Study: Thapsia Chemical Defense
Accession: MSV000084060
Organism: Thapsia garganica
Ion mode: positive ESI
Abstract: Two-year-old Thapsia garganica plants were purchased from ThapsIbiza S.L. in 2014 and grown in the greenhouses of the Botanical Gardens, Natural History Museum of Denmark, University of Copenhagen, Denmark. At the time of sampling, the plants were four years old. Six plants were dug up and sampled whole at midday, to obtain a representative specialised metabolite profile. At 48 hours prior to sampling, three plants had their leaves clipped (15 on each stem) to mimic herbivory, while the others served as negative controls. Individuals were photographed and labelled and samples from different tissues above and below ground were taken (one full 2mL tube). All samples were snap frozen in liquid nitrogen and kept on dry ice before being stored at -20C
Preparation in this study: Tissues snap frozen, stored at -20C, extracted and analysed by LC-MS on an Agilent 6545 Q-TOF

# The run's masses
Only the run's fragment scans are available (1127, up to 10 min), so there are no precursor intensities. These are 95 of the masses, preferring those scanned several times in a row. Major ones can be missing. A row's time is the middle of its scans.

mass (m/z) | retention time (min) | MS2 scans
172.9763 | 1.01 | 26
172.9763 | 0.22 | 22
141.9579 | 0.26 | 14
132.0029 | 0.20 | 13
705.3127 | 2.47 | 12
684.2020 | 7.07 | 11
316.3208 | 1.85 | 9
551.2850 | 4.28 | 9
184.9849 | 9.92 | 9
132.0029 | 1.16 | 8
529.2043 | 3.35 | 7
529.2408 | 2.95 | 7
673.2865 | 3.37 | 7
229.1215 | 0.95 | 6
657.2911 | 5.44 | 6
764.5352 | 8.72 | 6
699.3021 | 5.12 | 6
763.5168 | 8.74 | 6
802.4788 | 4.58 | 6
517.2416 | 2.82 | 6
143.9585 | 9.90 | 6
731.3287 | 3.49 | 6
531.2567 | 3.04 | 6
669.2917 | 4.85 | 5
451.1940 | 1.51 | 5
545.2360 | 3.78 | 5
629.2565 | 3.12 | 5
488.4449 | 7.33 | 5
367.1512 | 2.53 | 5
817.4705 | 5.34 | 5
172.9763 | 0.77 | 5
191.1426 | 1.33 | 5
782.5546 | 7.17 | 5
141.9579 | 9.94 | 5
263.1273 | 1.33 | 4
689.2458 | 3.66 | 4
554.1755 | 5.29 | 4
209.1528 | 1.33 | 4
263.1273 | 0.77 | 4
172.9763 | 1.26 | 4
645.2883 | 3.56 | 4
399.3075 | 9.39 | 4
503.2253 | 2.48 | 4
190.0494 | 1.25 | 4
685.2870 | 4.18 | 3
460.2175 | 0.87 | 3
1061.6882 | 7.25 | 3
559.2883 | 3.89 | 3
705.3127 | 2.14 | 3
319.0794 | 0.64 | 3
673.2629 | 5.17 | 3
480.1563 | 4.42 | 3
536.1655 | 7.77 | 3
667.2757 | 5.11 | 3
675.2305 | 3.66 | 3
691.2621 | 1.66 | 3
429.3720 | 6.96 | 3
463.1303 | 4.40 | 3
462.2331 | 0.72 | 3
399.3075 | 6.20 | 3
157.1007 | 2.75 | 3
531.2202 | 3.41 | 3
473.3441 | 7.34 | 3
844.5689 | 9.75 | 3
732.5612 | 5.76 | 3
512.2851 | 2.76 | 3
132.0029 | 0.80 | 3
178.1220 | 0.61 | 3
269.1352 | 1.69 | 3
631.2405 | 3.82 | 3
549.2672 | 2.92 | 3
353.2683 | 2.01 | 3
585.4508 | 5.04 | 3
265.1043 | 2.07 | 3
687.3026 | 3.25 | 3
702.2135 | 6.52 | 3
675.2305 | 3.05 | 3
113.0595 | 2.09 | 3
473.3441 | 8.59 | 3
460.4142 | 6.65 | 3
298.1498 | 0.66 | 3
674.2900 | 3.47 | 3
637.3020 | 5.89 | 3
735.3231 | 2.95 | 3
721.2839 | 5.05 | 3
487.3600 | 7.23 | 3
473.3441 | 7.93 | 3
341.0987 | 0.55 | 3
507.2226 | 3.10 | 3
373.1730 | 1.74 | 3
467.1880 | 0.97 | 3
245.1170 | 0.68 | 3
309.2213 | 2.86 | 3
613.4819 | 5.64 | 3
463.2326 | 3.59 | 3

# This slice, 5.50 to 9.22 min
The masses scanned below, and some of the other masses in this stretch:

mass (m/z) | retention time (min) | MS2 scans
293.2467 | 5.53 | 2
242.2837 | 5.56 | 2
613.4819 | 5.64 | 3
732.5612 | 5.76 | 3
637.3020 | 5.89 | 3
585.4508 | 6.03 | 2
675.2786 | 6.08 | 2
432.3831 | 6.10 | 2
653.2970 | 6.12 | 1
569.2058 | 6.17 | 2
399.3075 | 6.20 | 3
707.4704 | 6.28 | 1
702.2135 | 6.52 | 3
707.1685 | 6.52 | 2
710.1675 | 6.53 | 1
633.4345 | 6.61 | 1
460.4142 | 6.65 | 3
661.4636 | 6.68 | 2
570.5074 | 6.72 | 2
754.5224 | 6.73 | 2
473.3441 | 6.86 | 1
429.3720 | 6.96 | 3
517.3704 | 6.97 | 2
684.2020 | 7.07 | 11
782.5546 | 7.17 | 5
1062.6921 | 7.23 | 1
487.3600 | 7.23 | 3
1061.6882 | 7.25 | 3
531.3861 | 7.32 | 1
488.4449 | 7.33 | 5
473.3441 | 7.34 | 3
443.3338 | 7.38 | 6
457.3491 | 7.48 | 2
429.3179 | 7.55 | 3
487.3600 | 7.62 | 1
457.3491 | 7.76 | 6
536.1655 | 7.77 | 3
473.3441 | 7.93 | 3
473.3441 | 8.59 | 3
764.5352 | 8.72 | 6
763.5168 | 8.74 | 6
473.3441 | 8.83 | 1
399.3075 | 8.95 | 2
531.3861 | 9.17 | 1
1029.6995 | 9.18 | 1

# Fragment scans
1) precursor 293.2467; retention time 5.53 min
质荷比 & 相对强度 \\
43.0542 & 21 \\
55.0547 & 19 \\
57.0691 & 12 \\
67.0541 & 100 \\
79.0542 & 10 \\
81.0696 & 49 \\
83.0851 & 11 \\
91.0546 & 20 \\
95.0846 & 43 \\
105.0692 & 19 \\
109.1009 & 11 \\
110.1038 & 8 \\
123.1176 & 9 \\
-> Ion formula C19H33O2+; adduct and structure open. Likely class: Fatty Acyls.
Peak assignments: 43.0542 C3H7+; 55.0547 C4H7+; 57.0691 C4H9+; 67.0541 C5H7+; 79.0542 C6H7+; 81.0696 C6H9+; 83.0851 C6H11+; 91.0546 C7H7+; 95.0846 C7H11+; 105.0692 C8H9+; 109.1009 C8H13+; 123.1176 C9H15+

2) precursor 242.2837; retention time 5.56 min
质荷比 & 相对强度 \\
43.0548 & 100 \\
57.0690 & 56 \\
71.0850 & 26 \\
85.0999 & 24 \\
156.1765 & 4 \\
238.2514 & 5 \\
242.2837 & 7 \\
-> Ion formula C16H36N+; adduct and structure open.
Peak assignments: 43.0548 C3H7+; 57.0690 C4H9+; 71.0850 C5H11+; 85.0999 C6H13+; 242.2837 C16H36N+ precursor

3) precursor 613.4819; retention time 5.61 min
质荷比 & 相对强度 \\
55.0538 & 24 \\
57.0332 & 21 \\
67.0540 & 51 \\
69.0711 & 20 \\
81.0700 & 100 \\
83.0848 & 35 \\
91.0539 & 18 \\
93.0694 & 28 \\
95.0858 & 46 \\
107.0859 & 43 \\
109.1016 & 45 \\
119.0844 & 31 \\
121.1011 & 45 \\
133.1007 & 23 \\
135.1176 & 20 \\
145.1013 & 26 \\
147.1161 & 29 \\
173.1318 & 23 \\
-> Ion formula C39H65O5+; adduct and structure open.
Peak assignments: 55.0538 C4H7+; 57.0332 C3H5O+; 67.0540 C5H7+; 81.0700 C6H9+; 83.0848 C6H11+; 91.0539 C7H7+; 93.0694 C7H9+; 95.0858 C7H11+; 107.0859 C8H11+; 109.1016 C8H13+; 119.0844 C9H11+; 121.1011 C9H13+; 133.1007 C10H13+; 135.1176 C10H15+; 145.1013 C11H13+; 147.1161 C11H15+; 173.1318 C13H17+

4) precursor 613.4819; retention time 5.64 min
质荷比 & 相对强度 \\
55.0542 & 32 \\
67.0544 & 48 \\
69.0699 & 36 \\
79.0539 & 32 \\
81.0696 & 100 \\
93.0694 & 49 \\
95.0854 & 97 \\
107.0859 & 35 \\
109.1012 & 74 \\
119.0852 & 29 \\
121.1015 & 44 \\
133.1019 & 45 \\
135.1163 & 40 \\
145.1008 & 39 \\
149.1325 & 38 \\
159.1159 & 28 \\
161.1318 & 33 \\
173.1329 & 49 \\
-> Ion formula C39H65O5+; adduct and structure open.
Peak assignments: 55.0542 C4H7+; 67.0544 C5H7+; 69.0699 C5H9+; 79.0539 C6H7+; 81.0696 C6H9+; 93.0694 C7H9+; 95.0854 C7H11+; 107.0859 C8H11+; 109.1012 C8H13+; 119.0852 C9H11+; 121.1015 C9H13+; 133.1019 C10H13+; 135.1163 C10H15+; 145.1008 C11H13+; 149.1325 C11H17+; 159.1159 C12H15+; 161.1318 C12H17+; 173.1329 C13H17+

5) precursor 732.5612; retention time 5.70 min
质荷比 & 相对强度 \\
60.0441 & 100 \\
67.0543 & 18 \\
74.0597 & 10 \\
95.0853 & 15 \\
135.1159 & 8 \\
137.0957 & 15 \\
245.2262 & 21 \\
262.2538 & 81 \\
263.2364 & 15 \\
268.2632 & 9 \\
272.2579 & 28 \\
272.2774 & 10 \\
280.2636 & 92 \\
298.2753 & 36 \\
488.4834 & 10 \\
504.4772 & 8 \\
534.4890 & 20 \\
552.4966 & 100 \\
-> C40H78NO10+; most likely C40H77NO10 as [M+H]+. No structure assigned.
Peak assignments: 60.0441 C2H6NO+; 67.0543 C5H7+; 74.0597 C3H8NO+; 95.0853 C7H11+; 135.1159 C10H15+; 137.0957 C9H13O+; 245.2262 C18H29+; 262.2538 C18H32N+; 263.2364 C18H31O+; 268.2632 C17H34NO+; 272.2579 C16H34NO2+; 280.2636 C18H34NO+; 298.2753 C18H36NO2+; 488.4834 C33H62NO+; 504.4772 C33H62NO2+; 534.4890 C34H64NO3+; 552.4966 C34H66NO4+

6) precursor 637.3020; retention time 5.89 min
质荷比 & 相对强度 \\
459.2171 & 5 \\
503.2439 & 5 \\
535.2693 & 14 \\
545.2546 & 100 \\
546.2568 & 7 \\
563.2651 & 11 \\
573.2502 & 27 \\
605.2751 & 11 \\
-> C37H41N4O6+; most likely C37H40N4O6 as [M+H]+. No structure assigned.
Peak assignments: 535.2693 C33H35N4O3+; 545.2546 C34H33N4O3+; 563.2651 C34H35N4O4+; 573.2502 C35H33N4O4+; 605.2751 C36H37N4O5+
Structure candidates for C37H40N4O6 [M+H]+, most likely first: C=Cc1c(C)c2cc3nc(c(CC(=O)OC)c4nc(cc5[nH]c(cc1[nH]2)c(C)c5CC)C(C)=C4C(=O)OC)C(=CCC(=O)OC)C3C (0.26); C=Cc1c(C)c2cc3nc(c(CCC(=O)OC)c4nc(cc5[nH]c(cc1[nH]2)c(C)c5CC)C(C)=C4C(=O)OC)C(CCC(=O)O)=C3C (0.03); other (0.71)

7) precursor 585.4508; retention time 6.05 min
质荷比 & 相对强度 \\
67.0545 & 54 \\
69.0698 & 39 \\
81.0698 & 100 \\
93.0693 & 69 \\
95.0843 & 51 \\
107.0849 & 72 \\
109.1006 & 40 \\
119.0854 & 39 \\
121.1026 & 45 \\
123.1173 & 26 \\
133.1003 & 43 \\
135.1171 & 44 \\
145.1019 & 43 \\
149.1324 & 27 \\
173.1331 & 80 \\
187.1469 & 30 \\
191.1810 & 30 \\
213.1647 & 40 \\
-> Best ion formula, uncertain: C37H61O5+.
Peak assignments: 67.0545 C5H7+; 69.0698 C5H9+; 81.0698 C6H9+; 93.0693 C7H9+; 95.0843 C7H11+; 107.0849 C8H11+; 109.1006 C8H13+; 119.0854 C9H11+; 123.1173 C9H15+; 133.1003 C10H13+; 135.1171 C10H15+; 145.1019 C11H13+; 149.1324 C11H17+; 173.1331 C13H17+; 187.1469 C14H19+; 213.1647 C16H21+

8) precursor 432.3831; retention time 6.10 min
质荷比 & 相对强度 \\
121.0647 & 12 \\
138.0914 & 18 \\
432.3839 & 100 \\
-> [M+H]+ of C28H49NO2; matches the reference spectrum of CCCCCCCCCCCCCCCCCCCC(=O)NCCc1ccc(O)cc1. Chain, branch and double-bond positions are not determined.
Peak assignments: 121.0647 C8H9O+; 138.0914 C8H12NO+; 432.3839 C28H50NO2+ precursor

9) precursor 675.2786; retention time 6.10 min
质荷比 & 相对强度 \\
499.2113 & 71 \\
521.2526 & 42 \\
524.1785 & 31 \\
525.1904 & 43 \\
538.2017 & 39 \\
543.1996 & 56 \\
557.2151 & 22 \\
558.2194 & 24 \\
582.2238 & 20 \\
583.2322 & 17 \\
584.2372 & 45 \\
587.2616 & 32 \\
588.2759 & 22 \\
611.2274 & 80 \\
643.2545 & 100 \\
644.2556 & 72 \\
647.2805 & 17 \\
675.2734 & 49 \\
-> C37H40N4NaO7+; most likely C37H40N4O7 as [M+Na]+. No structure assigned. A better scan would help confirm this.
Peak assignments: 538.2017 C36H28NO4+; 588.2759 C36H36N4O4+•; 643.2545 C36H36N4NaO6+; 644.2556 C36H37N4NaO6+•; 647.2805 C36H40N4NaO6+; 675.2734 C37H40N4NaO7+ precursor
Structure candidates for C37H40N4O7 [M+Na]+, most likely first: C=Cc1c(C)c2cc3nc(c4c5nc(cc6[nH]c(cc1[nH]2)c(C)c6CC)C(C)=C5C(=O)OC4(OC)C(=O)OC)C(CCC(=O)OC)C3C (0.13); C=Cc1c(C)c2cc3nc(c(C(=O)C(=O)OC)c4nc(cc5[nH]c(cc1[nH]2)c(C)c5CC)C(C)=C4C(=O)OC)C(CCC(=O)OC)C3C (in silico) (0.03); other (0.84)

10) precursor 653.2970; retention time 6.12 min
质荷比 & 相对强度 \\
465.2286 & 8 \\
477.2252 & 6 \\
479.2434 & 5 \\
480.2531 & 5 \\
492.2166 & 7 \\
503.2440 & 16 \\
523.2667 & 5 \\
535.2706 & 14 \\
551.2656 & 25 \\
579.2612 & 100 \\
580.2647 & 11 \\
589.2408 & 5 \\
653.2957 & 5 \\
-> Comes out with scan 9, and the two masses fit one molecule, C37H40N4O7, as [M+Na]+ there and [M+H]+ here. The ion is then C37H41N4O7+.
Peak assignments: 480.2531 C32H34NO3+; 492.2166 C32H30NO4+; 551.2656 C33H35N4O4+; 579.2612 C34H35N4O5+; 589.2408 C35H33N4O5+; 653.2957 C37H41N4O7+ precursor
Structure candidates for C37H40N4O7 [M+H]+, most likely first: C=Cc1c(C)c2cc3nc(c4c5nc(cc6[nH]c(cc1[nH]2)c(C)c6CC)C(C)=C5C(=O)OC4(OC)C(=O)OC)C(CCC(=O)OC)C3C (0.25); C=Cc1c2[nH]c(c1C)C=C1N=C(C(=C(O)C(=O)OC)C3=NC(=CC4=NC(=C2)C(C)=C4CC)C(C)=C3C(=O)OC)C(CCC(=O)OC)C1C (0.24); CCC1=C(C=O)c2cc3[nH]c(cc4nc(c5c6[nH]c(cc1n2)c(C)c6C(=O)C5(OC)C(=O)OC)C(CCC(=O)OC)C4C)c(C)c3CC (in silico) (0.03); other (0.48)

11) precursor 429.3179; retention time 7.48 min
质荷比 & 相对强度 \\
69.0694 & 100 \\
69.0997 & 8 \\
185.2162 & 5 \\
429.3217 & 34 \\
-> Best ion formula, uncertain: C22H46NaO6+. A better scan would help confirm this.
Peak assignments: 69.0694 C5H9+; 429.3217 C22H46NaO6+ precursor

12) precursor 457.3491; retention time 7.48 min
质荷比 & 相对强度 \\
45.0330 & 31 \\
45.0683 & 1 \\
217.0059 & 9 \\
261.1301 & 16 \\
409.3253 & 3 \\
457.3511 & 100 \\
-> C24H50NaO6+; most likely C24H50O6 as [M+Na]+. No structure assigned. A better scan would help confirm this.
Peak assignments: 45.0330 C2H5O+; 261.1301 C10H22NaO6+; 409.3253 C23H46NaO4+; 457.3511 C24H50NaO6+ precursor
Structure candidates for C24H50O6 [M+Na]+, most likely first: CCCCCCCCCCCCCCOCCOCCOCCOCCOCCO (0.28); other (0.72)

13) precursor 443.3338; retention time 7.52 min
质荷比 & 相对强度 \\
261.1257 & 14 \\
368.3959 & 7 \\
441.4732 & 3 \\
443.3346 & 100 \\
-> Best ion formula, uncertain: C23H48NaO6+. A better scan would help confirm this.

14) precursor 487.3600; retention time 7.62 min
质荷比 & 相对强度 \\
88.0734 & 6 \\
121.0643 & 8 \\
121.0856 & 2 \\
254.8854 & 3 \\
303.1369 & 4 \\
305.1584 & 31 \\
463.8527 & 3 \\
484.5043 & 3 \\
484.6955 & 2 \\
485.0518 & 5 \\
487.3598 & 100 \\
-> Tentatively CCCCCCCCCCCCCOCCOCCOCCOCCOCCOCCO or a related isomer (C25H52O7, [M+Na]+). A better scan would help confirm this.
Peak assignments: 121.0643 C8H9O+; 121.0856 C5H13O3+; 305.1584 C12H26NaO7+; 487.3598 C25H52NaO7+ precursor

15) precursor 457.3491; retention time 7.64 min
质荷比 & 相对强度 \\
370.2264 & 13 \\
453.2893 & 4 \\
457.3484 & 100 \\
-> Best ion formula, uncertain: C24H50NaO6+. A better scan would help confirm this.

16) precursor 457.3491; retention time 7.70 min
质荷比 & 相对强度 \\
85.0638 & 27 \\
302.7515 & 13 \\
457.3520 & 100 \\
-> Tentatively CCCCCCCCCCCCCCOCCOCCOCCOCCOCCO or a related isomer (C24H50O6, [M+Na]+). A better scan would help confirm this.
Peak assignments: 85.0638 C5H9O+; 457.3520 C24H50NaO6+ precursor

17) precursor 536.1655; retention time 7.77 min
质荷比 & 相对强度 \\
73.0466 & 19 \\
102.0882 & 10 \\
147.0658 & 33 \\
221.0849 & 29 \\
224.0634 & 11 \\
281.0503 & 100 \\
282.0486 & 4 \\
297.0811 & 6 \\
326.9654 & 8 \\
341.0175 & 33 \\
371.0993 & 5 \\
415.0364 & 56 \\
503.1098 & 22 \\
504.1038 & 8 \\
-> Reads as siloxane background ion.

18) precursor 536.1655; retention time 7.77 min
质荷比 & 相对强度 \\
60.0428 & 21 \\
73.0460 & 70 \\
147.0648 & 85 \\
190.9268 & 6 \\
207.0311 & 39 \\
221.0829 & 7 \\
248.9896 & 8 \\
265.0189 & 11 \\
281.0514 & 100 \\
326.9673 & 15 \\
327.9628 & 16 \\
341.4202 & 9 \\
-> Reads as siloxane background ion.

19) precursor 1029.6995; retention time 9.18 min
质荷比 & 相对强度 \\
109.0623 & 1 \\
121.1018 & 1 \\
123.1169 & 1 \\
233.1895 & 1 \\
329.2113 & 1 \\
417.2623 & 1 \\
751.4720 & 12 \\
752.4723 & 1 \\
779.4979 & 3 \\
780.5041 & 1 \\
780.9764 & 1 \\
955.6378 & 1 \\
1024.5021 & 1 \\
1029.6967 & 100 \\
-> By mass alone: 123.1169 C9H15+, 121.1018 C9H13+. No confident formula. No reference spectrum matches.

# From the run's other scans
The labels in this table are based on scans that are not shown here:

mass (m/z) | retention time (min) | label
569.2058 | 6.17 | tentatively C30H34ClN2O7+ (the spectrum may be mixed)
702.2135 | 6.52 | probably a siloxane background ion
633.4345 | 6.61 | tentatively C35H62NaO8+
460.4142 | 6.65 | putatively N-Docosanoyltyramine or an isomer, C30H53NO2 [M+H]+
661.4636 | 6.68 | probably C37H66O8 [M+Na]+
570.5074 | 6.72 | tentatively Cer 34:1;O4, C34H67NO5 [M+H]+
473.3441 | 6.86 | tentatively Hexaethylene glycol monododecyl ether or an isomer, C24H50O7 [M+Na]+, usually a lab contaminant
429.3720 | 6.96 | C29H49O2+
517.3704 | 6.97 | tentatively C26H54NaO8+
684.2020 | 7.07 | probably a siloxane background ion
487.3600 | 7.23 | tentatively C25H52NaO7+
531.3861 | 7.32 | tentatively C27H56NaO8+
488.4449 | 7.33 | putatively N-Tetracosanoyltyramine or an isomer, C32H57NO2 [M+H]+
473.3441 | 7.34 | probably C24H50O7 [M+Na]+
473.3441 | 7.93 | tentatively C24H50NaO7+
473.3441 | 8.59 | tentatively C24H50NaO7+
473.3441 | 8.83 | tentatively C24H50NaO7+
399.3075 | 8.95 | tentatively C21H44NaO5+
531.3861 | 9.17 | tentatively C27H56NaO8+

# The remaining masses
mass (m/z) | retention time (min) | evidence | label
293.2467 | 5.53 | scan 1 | C19H33O2+
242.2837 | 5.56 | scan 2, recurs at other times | C16H36N+ (perhaps background, or a peak's tail)
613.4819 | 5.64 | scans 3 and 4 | C39H65O5+
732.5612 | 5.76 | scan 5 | probably C40H77NO10 [M+H]+
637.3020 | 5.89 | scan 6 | probably C37H40N4O6 [M+H]+
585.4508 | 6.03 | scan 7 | tentatively C37H61O5+
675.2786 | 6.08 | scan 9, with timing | probably [M+Na]+ of the molecule that gives 653.2970 (C37H40N4O7)
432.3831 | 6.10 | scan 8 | putatively CCCCCCCCCCCCCCCCCCCC(=O)NCCc1ccc(O)cc1 or an isomer, C28H49NO2 [M+H]+
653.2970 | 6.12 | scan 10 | probably C37H40N4O7 [M+H]+
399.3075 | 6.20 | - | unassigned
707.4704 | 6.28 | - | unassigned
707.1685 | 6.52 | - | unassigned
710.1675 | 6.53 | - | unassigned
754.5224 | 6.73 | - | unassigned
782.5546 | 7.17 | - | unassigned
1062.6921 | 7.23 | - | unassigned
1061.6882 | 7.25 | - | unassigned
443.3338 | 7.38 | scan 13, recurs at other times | tentatively C23H48NaO6+ (perhaps background, or a peak's tail)
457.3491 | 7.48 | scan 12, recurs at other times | probably C24H50O6 [M+Na]+ (perhaps background, or a peak's tail)
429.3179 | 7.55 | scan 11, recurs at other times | tentatively C22H46NaO6+ (perhaps background, or a peak's tail)
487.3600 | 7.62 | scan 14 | tentatively CCCCCCCCCCCCCOCCOCCOCCOCCOCCOCCO or an isomer, C25H52O7 [M+Na]+, usually a lab contaminant
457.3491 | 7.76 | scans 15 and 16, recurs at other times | tentatively CCCCCCCCCCCCCCOCCOCCOCCOCCOCCO or an isomer, C24H50O6 [M+Na]+, usually a lab contaminant (perhaps background, or a peak's tail)
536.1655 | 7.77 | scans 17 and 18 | probably a siloxane background ion
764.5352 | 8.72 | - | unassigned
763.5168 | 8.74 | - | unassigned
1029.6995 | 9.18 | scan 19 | unassigned

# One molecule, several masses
- At 6.12 min, 2 masses probably come from one molecule, C37H40N4O7: 653.2970 [M+H]+ and 675.2786 [M+Na]+.